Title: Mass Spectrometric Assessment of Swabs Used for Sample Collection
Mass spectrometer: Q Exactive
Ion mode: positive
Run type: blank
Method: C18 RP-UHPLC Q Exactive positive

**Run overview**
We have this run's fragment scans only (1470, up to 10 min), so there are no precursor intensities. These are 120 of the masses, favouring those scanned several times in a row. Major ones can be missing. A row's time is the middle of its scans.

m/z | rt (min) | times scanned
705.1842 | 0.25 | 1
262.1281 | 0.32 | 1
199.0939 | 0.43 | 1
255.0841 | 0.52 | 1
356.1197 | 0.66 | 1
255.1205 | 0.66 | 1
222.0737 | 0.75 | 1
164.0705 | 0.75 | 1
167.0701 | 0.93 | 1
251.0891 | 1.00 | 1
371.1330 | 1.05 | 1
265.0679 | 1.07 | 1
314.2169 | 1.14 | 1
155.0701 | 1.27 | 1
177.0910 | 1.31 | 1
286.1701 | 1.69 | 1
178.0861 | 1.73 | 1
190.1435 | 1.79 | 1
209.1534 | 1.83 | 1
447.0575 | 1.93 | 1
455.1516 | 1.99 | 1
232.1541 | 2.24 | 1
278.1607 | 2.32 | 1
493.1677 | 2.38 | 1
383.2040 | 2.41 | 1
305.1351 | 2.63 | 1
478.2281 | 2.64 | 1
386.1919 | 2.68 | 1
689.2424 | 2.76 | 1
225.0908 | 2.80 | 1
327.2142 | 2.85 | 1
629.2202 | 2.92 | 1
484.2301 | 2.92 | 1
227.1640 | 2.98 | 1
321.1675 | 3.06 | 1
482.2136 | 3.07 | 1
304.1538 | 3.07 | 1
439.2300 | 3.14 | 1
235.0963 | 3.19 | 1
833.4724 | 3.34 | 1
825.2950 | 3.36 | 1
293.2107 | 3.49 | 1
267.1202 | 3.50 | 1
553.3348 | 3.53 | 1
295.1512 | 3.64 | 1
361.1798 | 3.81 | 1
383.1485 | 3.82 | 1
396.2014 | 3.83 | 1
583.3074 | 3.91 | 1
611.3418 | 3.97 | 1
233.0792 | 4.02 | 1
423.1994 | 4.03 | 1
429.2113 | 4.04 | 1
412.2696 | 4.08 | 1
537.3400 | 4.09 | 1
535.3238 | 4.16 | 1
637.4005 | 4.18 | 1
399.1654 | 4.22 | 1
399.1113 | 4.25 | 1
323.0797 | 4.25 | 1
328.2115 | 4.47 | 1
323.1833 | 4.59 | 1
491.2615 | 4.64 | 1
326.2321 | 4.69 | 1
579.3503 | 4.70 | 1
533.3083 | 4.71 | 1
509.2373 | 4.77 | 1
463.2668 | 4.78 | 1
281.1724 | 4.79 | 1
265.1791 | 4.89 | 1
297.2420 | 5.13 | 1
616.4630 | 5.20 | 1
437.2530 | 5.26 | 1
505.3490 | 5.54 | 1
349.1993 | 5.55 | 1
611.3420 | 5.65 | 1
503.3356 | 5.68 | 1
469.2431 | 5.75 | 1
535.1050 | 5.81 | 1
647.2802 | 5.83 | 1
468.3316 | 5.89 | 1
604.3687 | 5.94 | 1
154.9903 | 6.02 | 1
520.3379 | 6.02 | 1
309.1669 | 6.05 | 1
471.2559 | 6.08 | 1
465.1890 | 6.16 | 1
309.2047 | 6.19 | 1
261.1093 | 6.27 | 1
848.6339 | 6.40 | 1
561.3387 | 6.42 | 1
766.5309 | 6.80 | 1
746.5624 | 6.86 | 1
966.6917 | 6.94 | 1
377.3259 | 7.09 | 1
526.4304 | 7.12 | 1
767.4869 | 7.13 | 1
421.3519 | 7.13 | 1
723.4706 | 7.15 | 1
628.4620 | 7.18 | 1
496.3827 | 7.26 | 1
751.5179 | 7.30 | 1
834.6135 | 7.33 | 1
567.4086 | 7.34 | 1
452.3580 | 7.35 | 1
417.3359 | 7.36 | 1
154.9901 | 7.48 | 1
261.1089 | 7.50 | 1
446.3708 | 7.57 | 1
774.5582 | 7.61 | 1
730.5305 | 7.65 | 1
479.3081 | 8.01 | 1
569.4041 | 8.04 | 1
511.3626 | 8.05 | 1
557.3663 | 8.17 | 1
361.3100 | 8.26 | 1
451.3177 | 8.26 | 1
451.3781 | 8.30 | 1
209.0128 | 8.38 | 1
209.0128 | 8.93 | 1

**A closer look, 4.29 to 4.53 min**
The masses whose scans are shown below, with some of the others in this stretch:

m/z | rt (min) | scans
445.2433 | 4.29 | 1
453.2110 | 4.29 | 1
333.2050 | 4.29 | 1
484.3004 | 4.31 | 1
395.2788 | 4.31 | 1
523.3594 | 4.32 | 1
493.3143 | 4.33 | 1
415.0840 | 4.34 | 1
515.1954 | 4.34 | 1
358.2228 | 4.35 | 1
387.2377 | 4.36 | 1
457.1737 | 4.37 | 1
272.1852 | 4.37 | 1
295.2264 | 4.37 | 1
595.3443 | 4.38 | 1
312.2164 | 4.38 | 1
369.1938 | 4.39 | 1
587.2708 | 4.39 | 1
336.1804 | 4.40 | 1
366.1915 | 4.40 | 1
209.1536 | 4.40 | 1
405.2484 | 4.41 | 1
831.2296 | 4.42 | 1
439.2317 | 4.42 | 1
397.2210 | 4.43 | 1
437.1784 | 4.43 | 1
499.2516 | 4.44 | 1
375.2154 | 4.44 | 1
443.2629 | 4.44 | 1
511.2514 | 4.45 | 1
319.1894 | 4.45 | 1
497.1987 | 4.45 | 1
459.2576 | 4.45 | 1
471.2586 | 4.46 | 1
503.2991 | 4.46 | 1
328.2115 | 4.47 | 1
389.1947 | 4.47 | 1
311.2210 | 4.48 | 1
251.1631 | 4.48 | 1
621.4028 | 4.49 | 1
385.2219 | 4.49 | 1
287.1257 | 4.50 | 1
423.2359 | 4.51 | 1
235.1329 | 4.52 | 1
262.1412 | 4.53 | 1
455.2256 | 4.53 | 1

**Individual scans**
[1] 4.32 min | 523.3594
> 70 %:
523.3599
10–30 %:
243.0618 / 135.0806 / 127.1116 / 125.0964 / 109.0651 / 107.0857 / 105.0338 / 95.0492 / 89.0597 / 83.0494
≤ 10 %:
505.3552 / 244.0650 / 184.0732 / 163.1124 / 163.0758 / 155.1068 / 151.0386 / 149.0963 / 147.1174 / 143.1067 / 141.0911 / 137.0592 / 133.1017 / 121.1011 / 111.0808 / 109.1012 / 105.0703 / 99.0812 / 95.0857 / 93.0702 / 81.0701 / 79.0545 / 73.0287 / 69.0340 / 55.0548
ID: Low-mass fragments fit 155.1068 C9H15O2+, 151.0386 C8H7O3+, 149.0963 C10H13O+, 147.1174 C11H15+, 143.1067 C8H15O2+, 141.0911 C8H13O2+, 135.0806 C9H11O+, 133.1017 C10H13+, 127.1116 C8H15O+, 125.0964 C8H13O+, 121.1011 C9H13+, 111.0808 C7H11O+, 109.1012 C8H13+, 109.0651 C7H9O+, 107.0857 C8H11+, 105.0703 C8H9+, 95.0857 C7H11+, 95.0492 C6H7O+, 93.0702 C7H9+, 89.0597 C4H9O2+, 83.0494 C5H7O+, 81.0701 C6H9+, 79.0545 C6H7+, 73.0287 C3H5O2+, 69.0340 C4H5O+, 55.0548 C4H7+. Often a marker: 89.0597 (polyethylene glycol unit); isomers are possible.

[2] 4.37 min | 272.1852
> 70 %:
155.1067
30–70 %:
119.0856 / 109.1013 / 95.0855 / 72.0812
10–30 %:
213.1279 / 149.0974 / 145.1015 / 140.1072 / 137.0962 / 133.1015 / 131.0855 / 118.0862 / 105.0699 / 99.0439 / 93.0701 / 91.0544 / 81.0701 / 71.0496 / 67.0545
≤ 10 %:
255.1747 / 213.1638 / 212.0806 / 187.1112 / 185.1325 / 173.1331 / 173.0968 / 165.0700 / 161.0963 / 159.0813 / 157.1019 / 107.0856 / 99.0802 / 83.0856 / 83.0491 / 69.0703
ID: C14H26NO4+; most likely C14H25NO4 as [M+H]+. No structure assigned. (p = 0.87). Class: Carboxylic acids and derivatives.
Fragment ions:
  187.1112: C13H15O+
  173.1331: C13H17+
  173.0968: C12H13O+
  161.0963: C11H13O+
  159.0813: C11H11O+
  157.1019: C12H13+
  155.1067: C9H15O2+
  145.1015: C11H13+
  140.1072: C8H14NO+
  137.0962: C9H13O+
  133.1015: C10H13+
  131.0855: C10H11+
  119.0856: C9H11+
  118.0862: C5H12NO2+
  109.1013: C8H13+
  107.0856: C8H11+
  105.0699: C8H9+
  99.0802: C6H11O+
  99.0439: C5H7O2+
  95.0855: C7H11+
  93.0701: C7H9+
  91.0544: C7H7+
  83.0856: C6H11+
  83.0491: C5H7O+
  81.0701: C6H9+
  72.0812: C4H10N+
  71.0496: C4H7O+
  69.0703: C5H9+
  67.0545: C5H7+

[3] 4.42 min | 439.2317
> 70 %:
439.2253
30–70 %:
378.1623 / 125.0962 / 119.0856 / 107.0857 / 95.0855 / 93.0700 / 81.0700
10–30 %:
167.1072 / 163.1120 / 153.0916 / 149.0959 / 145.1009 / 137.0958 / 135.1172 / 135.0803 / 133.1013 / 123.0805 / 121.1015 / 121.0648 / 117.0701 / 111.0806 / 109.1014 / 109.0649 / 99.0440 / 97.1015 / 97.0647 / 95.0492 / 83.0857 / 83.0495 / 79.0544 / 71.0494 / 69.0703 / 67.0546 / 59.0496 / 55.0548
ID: Tentative formulas, best first: C23H35O8+, score 0.76. If C23H35O8+: assigned product ions: 167.1072 C10H15O2+, 163.1120 C11H15O+, 153.0916 C9H13O2+, 149.0959 C10H13O+, 145.1009 C11H13+, 137.0958 C9H13O+, 135.1172 C10H15+, 135.0803 C9H11O+, 133.1013 C10H13+, 125.0962 C8H13O+, 123.0805 C8H11O+, 121.1015 C9H13+, 121.0648 C8H9O+, 119.0856 C9H11+, 117.0701 C9H9+, 111.0806 C7H11O+, 109.1014 C8H13+, 109.0649 C7H9O+, 107.0857 C8H11+, 99.0440 C5H7O2+, 97.1015 C7H13+, 97.0647 C6H9O+, 95.0855 C7H11+, 95.0492 C6H7O+, 93.0700 C7H9+, 83.0857 C6H11+, 83.0495 C5H7O+, 81.0700 C6H9+, 79.0544 C6H7+, 71.0494 C4H7O+, 69.0703 C5H9+, 67.0546 C5H7+, 59.0496 C3H7O+, 55.0548 C4H7+.

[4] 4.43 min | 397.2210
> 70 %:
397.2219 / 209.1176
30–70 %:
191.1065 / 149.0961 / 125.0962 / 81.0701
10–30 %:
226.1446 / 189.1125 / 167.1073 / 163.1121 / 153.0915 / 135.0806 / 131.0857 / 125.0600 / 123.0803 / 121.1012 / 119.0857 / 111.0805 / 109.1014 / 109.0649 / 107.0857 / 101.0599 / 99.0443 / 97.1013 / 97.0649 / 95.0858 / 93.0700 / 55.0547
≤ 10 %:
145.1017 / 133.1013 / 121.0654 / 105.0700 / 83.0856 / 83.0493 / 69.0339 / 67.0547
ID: Ion formula probably C21H33O7+. Another ion of the same compound would help confirm this. (p = 0.55).
Fragment ions:
  397.2219: C21H33O7+ precursor
  209.1176: C12H17O3+
  191.1065: C12H15O2+
  189.1125: C9H17O4+
  167.1073: C10H15O2+
  163.1121: C11H15O+
  153.0915: C9H13O2+
  149.0961: C10H13O+
  145.1017: C11H13+
  135.0806: C9H11O+
  133.1013: C10H13+
  131.0857: C10H11+
  125.0962: C8H13O+
  125.0600: C7H9O2+
  123.0803: C8H11O+
  121.1012: C9H13+
  121.0654: C8H9O+
  119.0857: C9H11+
  111.0805: C7H11O+
  109.1014: C8H13+
  109.0649: C7H9O+
  107.0857: C8H11+
  105.0700: C8H9+
  101.0599: C5H9O2+
  99.0443: C5H7O2+
  97.1013: C7H13+
  97.0649: C6H9O+
  95.0858: C7H11+
  93.0700: C7H9+
  83.0856: C6H11+
  83.0493: C5H7O+
  81.0701: C6H9+
  69.0339: C4H5O+
  67.0547: C5H7+
  55.0547: C4H7+

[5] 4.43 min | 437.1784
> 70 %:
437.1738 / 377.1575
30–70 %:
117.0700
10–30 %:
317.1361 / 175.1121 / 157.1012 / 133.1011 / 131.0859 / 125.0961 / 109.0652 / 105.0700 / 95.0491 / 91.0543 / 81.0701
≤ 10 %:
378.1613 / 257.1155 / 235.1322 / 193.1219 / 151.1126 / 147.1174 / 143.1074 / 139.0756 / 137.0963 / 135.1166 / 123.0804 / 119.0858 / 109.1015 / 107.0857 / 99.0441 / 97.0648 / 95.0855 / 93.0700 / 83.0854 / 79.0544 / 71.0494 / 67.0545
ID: Tentative formulas, best first: C20H30NaO9+, score 0.18. Losses from the precursor: C2H4O2 to 377.1575. Low-mass fragments fit 157.1012 C12H13+, 133.1011 C10H13+, 131.0859 C10H11+, 125.0961 C8H13O+, 123.0804 C8H11O+, 119.0858 C9H11+, 117.0700 C9H9+, 109.0652 C7H9O+, 107.0857 C8H11+, 105.0700 C8H9+, 97.0648 C6H9O+, 95.0855 C7H11+, 95.0491 C6H7O+, 93.0700 C7H9+, 91.0543 C7H7+, 81.0701 C6H9+, 71.0494 C4H7O+, 67.0545 C5H7+.

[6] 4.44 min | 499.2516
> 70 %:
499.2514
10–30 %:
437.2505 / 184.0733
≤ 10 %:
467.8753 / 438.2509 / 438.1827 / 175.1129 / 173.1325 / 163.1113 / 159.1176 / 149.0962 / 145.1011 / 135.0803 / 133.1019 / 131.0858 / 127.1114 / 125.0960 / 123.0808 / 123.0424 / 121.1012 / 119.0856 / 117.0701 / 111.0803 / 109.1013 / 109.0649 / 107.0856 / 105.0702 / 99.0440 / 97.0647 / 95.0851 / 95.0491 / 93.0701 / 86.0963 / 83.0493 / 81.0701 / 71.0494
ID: Low-mass fragments fit 173.1325 C13H17+, 149.0962 C10H13O+, 145.1011 C11H13+, 135.0803 C9H11O+, 131.0858 C10H11+, 127.1114 C8H15O+, 125.0960 C8H13O+, 123.0808 C8H11O+, 121.1012 C9H13+, 119.0856 C9H11+, 117.0701 C9H9+, 111.0803 C7H11O+, 109.1013 C8H13+, 109.0649 C7H9O+, 107.0856 C8H11+, 105.0702 C8H9+, 99.0440 C5H7O2+, 97.0647 C6H9O+, 95.0851 C7H11+, 95.0491 C6H7O+, 93.0701 C7H9+, 86.0963 C5H12N+, 83.0493 C5H7O+, 81.0701 C6H9+, 71.0494 C4H7O+.

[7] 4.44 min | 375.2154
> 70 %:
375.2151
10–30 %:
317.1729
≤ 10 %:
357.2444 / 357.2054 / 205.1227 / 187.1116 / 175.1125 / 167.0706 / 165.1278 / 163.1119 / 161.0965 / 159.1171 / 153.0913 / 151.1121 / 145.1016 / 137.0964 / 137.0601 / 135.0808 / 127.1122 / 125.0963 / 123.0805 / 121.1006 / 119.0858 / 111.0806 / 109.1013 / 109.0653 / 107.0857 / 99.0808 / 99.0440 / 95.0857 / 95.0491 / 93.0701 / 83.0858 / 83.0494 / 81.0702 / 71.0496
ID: Ion formula probably C20H32NaO5+. (p = 0.72).
Fragment ions:
  375.2151: C20H32NaO5+ precursor
  317.1729: C17H26NaO4+ (C3H6O lost)
  205.1227: C13H17O2+
  187.1116: C13H15O+
  175.1125: C12H15O+
  167.0706: C9H11O3+
  165.1278: C11H17O+
  163.1119: C11H15O+
  161.0965: C11H13O+
  159.1171: C12H15+
  153.0913: C9H13O2+
  151.1121: C10H15O+
  145.1016: C11H13+
  137.0964: C9H13O+
  137.0601: C8H9O2+
  135.0808: C9H11O+
  127.1122: C8H15O+
  125.0963: C8H13O+
  123.0805: C8H11O+
  121.1006: C9H13+
  119.0858: C9H11+
  111.0806: C7H11O+
  109.1013: C8H13+
  109.0653: C7H9O+
  107.0857: C8H11+
  99.0808: C6H11O+
  99.0440: C5H7O2+
  95.0857: C7H11+
  95.0491: C6H7O+
  93.0701: C7H9+
  83.0858: C6H11+
  83.0494: C5H7O+
  81.0702: C6H9+
  71.0496: C4H7O+

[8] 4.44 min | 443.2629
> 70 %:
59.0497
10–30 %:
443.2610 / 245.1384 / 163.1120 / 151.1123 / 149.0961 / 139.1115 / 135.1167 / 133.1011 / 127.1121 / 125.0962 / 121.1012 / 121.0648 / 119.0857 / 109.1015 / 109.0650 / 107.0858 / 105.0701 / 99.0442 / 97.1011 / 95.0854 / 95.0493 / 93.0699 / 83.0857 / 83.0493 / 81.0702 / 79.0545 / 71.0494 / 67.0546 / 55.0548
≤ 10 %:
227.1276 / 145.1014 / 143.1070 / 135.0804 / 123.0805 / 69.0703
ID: Ion formula probably C23H39O8+. Another ion of the same compound would help confirm this. (p = 0.71).
Fragment ions:
  443.2610: C23H39O8+ precursor
  245.1384: C12H21O5+
  227.1276: C12H19O4+
  163.1120: C11H15O+
  151.1123: C10H15O+
  149.0961: C10H13O+
  145.1014: C11H13+
  143.1070: C8H15O2+
  139.1115: C9H15O+
  135.1167: C10H15+
  135.0804: C9H11O+
  133.1011: C10H13+
  127.1121: C8H15O+
  125.0962: C8H13O+
  123.0805: C8H11O+
  121.1012: C9H13+
  121.0648: C8H9O+
  119.0857: C9H11+
  109.1015: C8H13+
  109.0650: C7H9O+
  107.0858: C8H11+
  105.0701: C8H9+
  99.0442: C5H7O2+
  97.1011: C7H13+
  95.0854: C7H11+
  95.0493: C6H7O+
  93.0699: C7H9+
  83.0857: C6H11+
  83.0493: C5H7O+
  81.0702: C6H9+
  79.0545: C6H7+
  71.0494: C4H7O+
  69.0703: C5H9+
  67.0546: C5H7+
  59.0497: C3H7O+
  55.0548: C4H7+

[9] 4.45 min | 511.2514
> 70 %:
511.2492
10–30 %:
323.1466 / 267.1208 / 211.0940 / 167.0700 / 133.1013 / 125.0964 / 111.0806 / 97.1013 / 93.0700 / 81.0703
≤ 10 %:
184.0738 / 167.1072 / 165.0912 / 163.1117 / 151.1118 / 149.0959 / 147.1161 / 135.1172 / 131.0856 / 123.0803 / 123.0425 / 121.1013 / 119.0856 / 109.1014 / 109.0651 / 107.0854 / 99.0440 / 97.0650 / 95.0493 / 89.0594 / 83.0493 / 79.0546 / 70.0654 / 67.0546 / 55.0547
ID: Low-mass fragments fit 167.1072 C10H15O2+, 165.0912 C10H13O2+, 163.1117 C11H15O+, 151.1118 C10H15O+, 149.0959 C10H13O+, 135.1172 C10H15+, 133.1013 C10H13+, 131.0856 C10H11+, 125.0964 C8H13O+, 123.0803 C8H11O+, 121.1013 C9H13+, 119.0856 C9H11+, 111.0806 C7H11O+, 109.1014 C8H13+, 109.0651 C7H9O+, 107.0854 C8H11+, 99.0440 C5H7O2+, 97.1013 C7H13+, 97.0650 C6H9O+, 95.0493 C6H7O+, 93.0700 C7H9+, 89.0594 C4H9O2+, 83.0493 C5H7O+, 81.0703 C6H9+, 79.0546 C6H7+, 70.0654 C4H8N+, 67.0546 C5H7+, 55.0547 C4H7+. Often a marker: 89.0594 (polyethylene glycol unit), 70.0654 (proline immonium); isomers are possible.

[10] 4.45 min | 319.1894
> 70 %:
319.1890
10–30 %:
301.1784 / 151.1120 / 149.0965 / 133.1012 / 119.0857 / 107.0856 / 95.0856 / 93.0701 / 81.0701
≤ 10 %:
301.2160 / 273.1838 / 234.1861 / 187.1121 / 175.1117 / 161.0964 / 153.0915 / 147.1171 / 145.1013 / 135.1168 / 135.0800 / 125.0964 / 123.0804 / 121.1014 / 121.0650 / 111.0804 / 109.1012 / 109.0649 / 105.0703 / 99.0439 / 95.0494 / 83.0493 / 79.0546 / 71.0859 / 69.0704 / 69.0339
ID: Ion formula probably C19H27O4+. This scan alone may not settle the call. (p = 0.63).
Fragment ions:
  319.1890: C19H27O4+ precursor
  187.1121: C13H15O+
  175.1117: C12H15O+
  161.0964: C11H13O+
  153.0915: C9H13O2+
  151.1120: C10H15O+
  149.0965: C10H13O+
  147.1171: C11H15+
  145.1013: C11H13+
  135.1168: C10H15+
  135.0800: C9H11O+
  133.1012: C10H13+
  125.0964: C8H13O+
  123.0804: C8H11O+
  121.1014: C9H13+
  121.0650: C8H9O+
  119.0857: C9H11+
  111.0804: C7H11O+
  109.1012: C8H13+
  109.0649: C7H9O+
  107.0856: C8H11+
  105.0703: C8H9+
  99.0439: C5H7O2+
  95.0856: C7H11+
  95.0494: C6H7O+
  93.0701: C7H9+
  83.0493: C5H7O+
  81.0701: C6H9+
  79.0546: C6H7+
  71.0859: C5H11+
  69.0704: C5H9+
  69.0339: C4H5O+

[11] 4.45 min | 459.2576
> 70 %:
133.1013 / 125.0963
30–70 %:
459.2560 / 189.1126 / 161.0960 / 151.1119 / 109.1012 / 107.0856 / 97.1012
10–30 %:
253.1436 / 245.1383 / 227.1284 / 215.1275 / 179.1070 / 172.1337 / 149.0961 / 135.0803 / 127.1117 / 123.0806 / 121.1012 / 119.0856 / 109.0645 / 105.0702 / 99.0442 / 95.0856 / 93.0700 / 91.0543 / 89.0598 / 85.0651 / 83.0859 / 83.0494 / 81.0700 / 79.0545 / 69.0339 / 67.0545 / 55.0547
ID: Ion formula probably C23H39O9+. (p = 0.83).
Fragment ions:
  459.2560: C23H39O9+ precursor
  253.1436: C14H21O4+
  245.1383: C12H21O5+
  227.1284: C12H19O4+
  215.1275: C11H19O4+
  189.1126: C9H17O4+
  179.1070: C11H15O2+
  161.0960: C11H13O+
  151.1119: C10H15O+
  149.0961: C10H13O+
  135.0803: C9H11O+
  133.1013: C10H13+
  127.1117: C8H15O+
  125.0963: C8H13O+
  123.0806: C8H11O+
  121.1012: C9H13+
  119.0856: C9H11+
  109.1012: C8H13+
  109.0645: C7H9O+
  107.0856: C8H11+
  105.0702: C8H9+
  99.0442: C5H7O2+
  97.1012: C7H13+
  95.0856: C7H11+
  93.0700: C7H9+
  91.0543: C7H7+
  89.0598: C4H9O2+
  85.0651: C5H9O+
  83.0859: C6H11+
  83.0494: C5H7O+
  81.0700: C6H9+
  79.0545: C6H7+
  69.0339: C4H5O+
  67.0545: C5H7+
  55.0547: C4H7+

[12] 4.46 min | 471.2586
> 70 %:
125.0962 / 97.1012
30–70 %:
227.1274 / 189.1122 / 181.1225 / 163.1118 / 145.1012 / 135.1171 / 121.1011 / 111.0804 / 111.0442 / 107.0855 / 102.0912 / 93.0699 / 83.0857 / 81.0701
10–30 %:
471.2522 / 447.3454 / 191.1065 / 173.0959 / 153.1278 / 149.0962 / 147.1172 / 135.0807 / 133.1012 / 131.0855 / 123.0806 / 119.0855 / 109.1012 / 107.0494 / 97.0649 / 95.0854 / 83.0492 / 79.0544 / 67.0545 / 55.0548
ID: Ion formula probably C24H39O9+. (p = 0.88).
Fragment ions:
  227.1274: C12H19O4+
  191.1065: C12H15O2+
  189.1122: C9H17O4+
  181.1225: C11H17O2+
  173.0959: C12H13O+
  163.1118: C11H15O+
  153.1278: C10H17O+
  149.0962: C10H13O+
  147.1172: C11H15+
  145.1012: C11H13+
  135.1171: C10H15+
  135.0807: C9H11O+
  133.1012: C10H13+
  131.0855: C10H11+
  125.0962: C8H13O+
  123.0806: C8H11O+
  121.1011: C9H13+
  119.0855: C9H11+
  111.0804: C7H11O+
  111.0442: C6H7O2+
  109.1012: C8H13+
  107.0855: C8H11+
  107.0494: C7H7O+
  97.1012: C7H13+
  97.0649: C6H9O+
  95.0854: C7H11+
  93.0699: C7H9+
  83.0857: C6H11+
  83.0492: C5H7O+
  81.0701: C6H9+
  79.0544: C6H7+
  67.0545: C5H7+
  55.0548: C4H7+

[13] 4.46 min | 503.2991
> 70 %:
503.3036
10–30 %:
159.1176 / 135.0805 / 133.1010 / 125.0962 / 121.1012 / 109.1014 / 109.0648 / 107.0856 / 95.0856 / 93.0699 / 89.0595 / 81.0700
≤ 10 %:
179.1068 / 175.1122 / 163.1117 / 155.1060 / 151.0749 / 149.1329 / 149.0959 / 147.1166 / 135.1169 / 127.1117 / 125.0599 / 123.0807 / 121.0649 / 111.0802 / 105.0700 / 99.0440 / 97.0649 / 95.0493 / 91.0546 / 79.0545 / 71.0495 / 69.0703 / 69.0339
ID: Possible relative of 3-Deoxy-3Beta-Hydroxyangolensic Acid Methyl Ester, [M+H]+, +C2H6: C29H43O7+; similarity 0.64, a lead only. Tentative formulas, best first: C29H43O7+, score 0.78. If C29H43O7+: fragments: 179.1068 C11H15O2+, 175.1122 C12H15O+, 163.1117 C11H15O+, 159.1176 C12H15+, 155.1060 C9H15O2+, 151.0749 C9H11O2+, 149.1329 C11H17+, 149.0959 C10H13O+, 147.1166 C11H15+, 135.1169 C10H15+, 135.0805 C9H11O+, 133.1010 C10H13+, 127.1117 C8H15O+, 125.0962 C8H13O+, 125.0599 C7H9O2+, 123.0807 C8H11O+, 121.1012 C9H13+, 121.0649 C8H9O+, 111.0802 C7H11O+, 109.1014 C8H13+, 109.0648 C7H9O+, 107.0856 C8H11+, 105.0700 C8H9+, 99.0440 C5H7O2+, 97.0649 C6H9O+, 95.0856 C7H11+, 95.0493 C6H7O+, 93.0699 C7H9+, 91.0546 C7H7+, 81.0700 C6H9+, 79.0545 C6H7+, 71.0495 C4H7O+, 69.0703 C5H9+, 69.0339 C4H5O+.

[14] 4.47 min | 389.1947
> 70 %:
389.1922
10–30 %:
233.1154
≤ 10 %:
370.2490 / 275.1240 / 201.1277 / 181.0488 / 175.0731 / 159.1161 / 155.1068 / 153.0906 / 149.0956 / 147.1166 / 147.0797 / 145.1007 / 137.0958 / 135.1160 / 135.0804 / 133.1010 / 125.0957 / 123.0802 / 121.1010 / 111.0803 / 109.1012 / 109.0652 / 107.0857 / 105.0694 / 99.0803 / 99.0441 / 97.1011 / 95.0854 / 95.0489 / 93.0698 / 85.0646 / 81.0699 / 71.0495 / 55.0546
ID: Ion formula probably C20H30NaO6+. This scan alone may not settle the call. (p = 0.64).
Fragment ions:
  389.1922: C20H30NaO6+ precursor
  233.1154: C12H18NaO3+
  201.1277: C14H17O+
  181.0488: C9H9O4+
  175.0731: C9H12NaO2+
  159.1161: C12H15+
  155.1068: C9H15O2+
  153.0906: C9H13O2+
  149.0956: C10H13O+
  147.1166: C11H15+
  147.0797: C10H11O+
  145.1007: C11H13+
  137.0958: C9H13O+
  135.1160: C10H15+
  135.0804: C9H11O+
  133.1010: C10H13+
  125.0957: C8H13O+
  123.0802: C8H11O+
  121.1010: C9H13+
  111.0803: C7H11O+
  109.1012: C8H13+
  109.0652: C7H9O+
  107.0857: C8H11+
  105.0694: C8H9+
  99.0803: C6H11O+
  99.0441: C5H7O2+
  97.1011: C7H13+
  95.0854: C7H11+
  95.0489: C6H7O+
  93.0698: C7H9+
  85.0646: C5H9O+
  81.0699: C6H9+
  71.0495: C4H7O+
  55.0546: C4H7+

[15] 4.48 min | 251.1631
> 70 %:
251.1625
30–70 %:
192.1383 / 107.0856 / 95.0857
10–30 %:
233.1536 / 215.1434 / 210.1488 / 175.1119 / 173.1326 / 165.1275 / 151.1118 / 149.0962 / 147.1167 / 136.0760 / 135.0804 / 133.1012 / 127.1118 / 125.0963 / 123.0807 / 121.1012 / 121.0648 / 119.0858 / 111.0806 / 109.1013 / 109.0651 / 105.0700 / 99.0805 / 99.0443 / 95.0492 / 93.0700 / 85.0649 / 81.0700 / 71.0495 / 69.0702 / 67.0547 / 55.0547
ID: Losses from the precursor: H2O to 233.1536, 2 H2O to 215.1434. Low-mass fragments fit 173.1326 C13H17+, 165.1275 C11H17O+, 151.1118 C10H15O+, 149.0962 C10H13O+, 147.1167 C11H15+, 135.0804 C9H11O+, 133.1012 C10H13+, 127.1118 C8H15O+, 125.0963 C8H13O+, 123.0807 C8H11O+, 121.1012 C9H13+, 121.0648 C8H9O+, 119.0858 C9H11+, 111.0806 C7H11O+, 109.1013 C8H13+, 109.0651 C7H9O+, 107.0856 C8H11+, 105.0700 C8H9+, 99.0805 C6H11O+, 99.0443 C5H7O2+, 95.0857 C7H11+, 95.0492 C6H7O+, 93.0700 C7H9+, 85.0649 C5H9O+, 81.0700 C6H9+, 71.0495 C4H7O+, 69.0702 C5H9+, 67.0547 C5H7+, 55.0547 C4H7+.

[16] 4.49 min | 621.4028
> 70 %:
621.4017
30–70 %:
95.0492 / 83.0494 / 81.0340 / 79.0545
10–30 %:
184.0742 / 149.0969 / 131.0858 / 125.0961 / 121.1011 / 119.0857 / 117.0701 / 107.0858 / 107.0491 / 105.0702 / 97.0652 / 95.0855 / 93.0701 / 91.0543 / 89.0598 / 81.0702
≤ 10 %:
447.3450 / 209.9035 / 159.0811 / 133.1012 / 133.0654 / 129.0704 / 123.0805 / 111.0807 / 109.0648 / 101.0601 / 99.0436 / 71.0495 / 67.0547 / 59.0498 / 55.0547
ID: Low-mass fragments fit 133.1012 C10H13+, 131.0858 C10H11+, 129.0704 C10H9+, 125.0961 C8H13O+, 123.0805 C8H11O+, 121.1011 C9H13+, 119.0857 C9H11+, 117.0701 C9H9+, 111.0807 C7H11O+, 109.0648 C7H9O+, 107.0858 C8H11+, 107.0491 C7H7O+, 105.0702 C8H9+, 101.0601 C5H9O2+, 97.0652 C6H9O+, 95.0855 C7H11+, 95.0492 C6H7O+, 93.0701 C7H9+, 91.0543 C7H7+, 89.0598 C4H9O2+, 83.0494 C5H7O+, 81.0702 C6H9+, 81.0340 C5H5O+, 79.0545 C6H7+, 71.0495 C4H7O+, 67.0547 C5H7+, 55.0547 C4H7+. Often a marker: 91.0543 (benzyl or tropylium), 89.0598 (polyethylene glycol unit); isomers are possible.

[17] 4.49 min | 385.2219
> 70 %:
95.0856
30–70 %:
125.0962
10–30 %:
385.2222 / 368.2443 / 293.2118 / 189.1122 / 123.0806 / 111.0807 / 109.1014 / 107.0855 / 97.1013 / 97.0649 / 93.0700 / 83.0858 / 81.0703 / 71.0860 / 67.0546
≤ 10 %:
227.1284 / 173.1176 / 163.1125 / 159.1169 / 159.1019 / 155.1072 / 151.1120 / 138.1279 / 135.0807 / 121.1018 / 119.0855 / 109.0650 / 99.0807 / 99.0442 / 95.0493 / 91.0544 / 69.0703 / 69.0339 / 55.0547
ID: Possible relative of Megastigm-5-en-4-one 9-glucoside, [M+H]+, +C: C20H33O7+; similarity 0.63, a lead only. Tentative formulas, best first: C20H33O7+, score 0.86. If C20H33O7+: assigned product ions: 293.2118 C18H29O3+, 227.1284 C12H19O4+, 189.1122 C9H17O4+, 173.1176 C9H17O3+, 159.1169 C12H15+, 159.1019 C8H15O3+, 155.1072 C9H15O2+, 151.1120 C10H15O+, 135.0807 C9H11O+, 125.0962 C8H13O+, 123.0806 C8H11O+, 121.1018 C9H13+, 111.0807 C7H11O+, 109.1014 C8H13+, 107.0855 C8H11+, 99.0807 C6H11O+, 99.0442 C5H7O2+, 97.1013 C7H13+, 97.0649 C6H9O+, 95.0856 C7H11+, 93.0700 C7H9+, 83.0858 C6H11+, 81.0703 C6H9+, 71.0860 C5H11+, 69.0703 C5H9+, 67.0546 C5H7+, 55.0547 C4H7+.

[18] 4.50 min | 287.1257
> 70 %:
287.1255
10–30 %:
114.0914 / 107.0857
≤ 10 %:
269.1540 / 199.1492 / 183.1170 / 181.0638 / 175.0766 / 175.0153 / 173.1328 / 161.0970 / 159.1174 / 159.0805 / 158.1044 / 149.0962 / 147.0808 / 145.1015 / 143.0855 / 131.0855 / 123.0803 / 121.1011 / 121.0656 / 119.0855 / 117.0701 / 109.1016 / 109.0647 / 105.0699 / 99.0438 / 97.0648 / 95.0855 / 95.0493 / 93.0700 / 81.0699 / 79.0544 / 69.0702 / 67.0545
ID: Low-mass fragments fit 173.1328 C13H17+, 159.1174 C12H15+, 149.0962 C10H13O+, 145.1015 C11H13+, 143.0855 C11H11+, 131.0855 C10H11+, 123.0803 C8H11O+, 121.1011 C9H13+, 119.0855 C9H11+, 117.0701 C9H9+, 114.0914 C6H12NO+, 109.1016 C8H13+, 109.0647 C7H9O+, 107.0857 C8H11+, 105.0699 C8H9+, 99.0438 C5H7O2+, 97.0648 C6H9O+, 95.0855 C7H11+, 95.0493 C6H7O+, 93.0700 C7H9+, 81.0699 C6H9+, 79.0544 C6H7+, 69.0702 C5H9+, 67.0545 C5H7+.

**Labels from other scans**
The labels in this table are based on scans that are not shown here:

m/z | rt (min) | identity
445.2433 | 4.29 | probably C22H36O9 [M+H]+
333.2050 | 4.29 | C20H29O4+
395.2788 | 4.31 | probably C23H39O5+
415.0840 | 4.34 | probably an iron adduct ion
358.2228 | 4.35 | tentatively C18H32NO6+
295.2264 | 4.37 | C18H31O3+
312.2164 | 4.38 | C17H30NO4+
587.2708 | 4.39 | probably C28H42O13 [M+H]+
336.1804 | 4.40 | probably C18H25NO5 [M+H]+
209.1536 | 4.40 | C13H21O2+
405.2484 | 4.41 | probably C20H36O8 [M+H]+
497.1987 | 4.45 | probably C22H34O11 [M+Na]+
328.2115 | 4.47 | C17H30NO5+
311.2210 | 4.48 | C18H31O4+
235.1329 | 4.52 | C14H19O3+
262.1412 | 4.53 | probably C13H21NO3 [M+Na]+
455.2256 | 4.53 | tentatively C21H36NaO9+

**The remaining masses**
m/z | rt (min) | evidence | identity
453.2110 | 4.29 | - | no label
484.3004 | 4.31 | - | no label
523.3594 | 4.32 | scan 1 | no label
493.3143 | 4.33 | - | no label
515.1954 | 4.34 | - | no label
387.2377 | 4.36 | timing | probably [M+H-H2O]+ of the molecule that gives 405.2484 (C20H36O8)
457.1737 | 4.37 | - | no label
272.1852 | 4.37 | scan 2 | probably C14H25NO4 [M+H]+
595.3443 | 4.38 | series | probably a PEG-type polymer or detergent, one of a series with steps of C2H4O
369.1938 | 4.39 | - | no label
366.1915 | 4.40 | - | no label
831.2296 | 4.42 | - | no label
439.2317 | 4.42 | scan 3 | no label
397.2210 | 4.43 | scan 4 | tentatively C21H33O7+
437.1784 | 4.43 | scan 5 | no label
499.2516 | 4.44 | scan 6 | no label
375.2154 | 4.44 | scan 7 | tentatively C20H32NaO5+
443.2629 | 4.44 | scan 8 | tentatively C23H39O8+
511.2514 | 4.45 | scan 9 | no label
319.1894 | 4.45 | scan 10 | tentatively C19H27O4+
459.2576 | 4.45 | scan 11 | tentatively C23H39O9+
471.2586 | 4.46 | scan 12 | tentatively C24H39O9+
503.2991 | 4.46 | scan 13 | no label
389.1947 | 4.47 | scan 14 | tentatively C20H30NaO6+
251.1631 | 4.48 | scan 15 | no label
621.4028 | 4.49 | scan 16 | no label
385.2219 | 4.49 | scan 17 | no label
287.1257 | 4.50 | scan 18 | no label
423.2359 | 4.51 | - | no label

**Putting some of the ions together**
- At 4.41 min, 2 masses probably come from one molecule, C20H36O8: 405.2484 [M+H]+ and 387.2377 [M+H-H2O]+.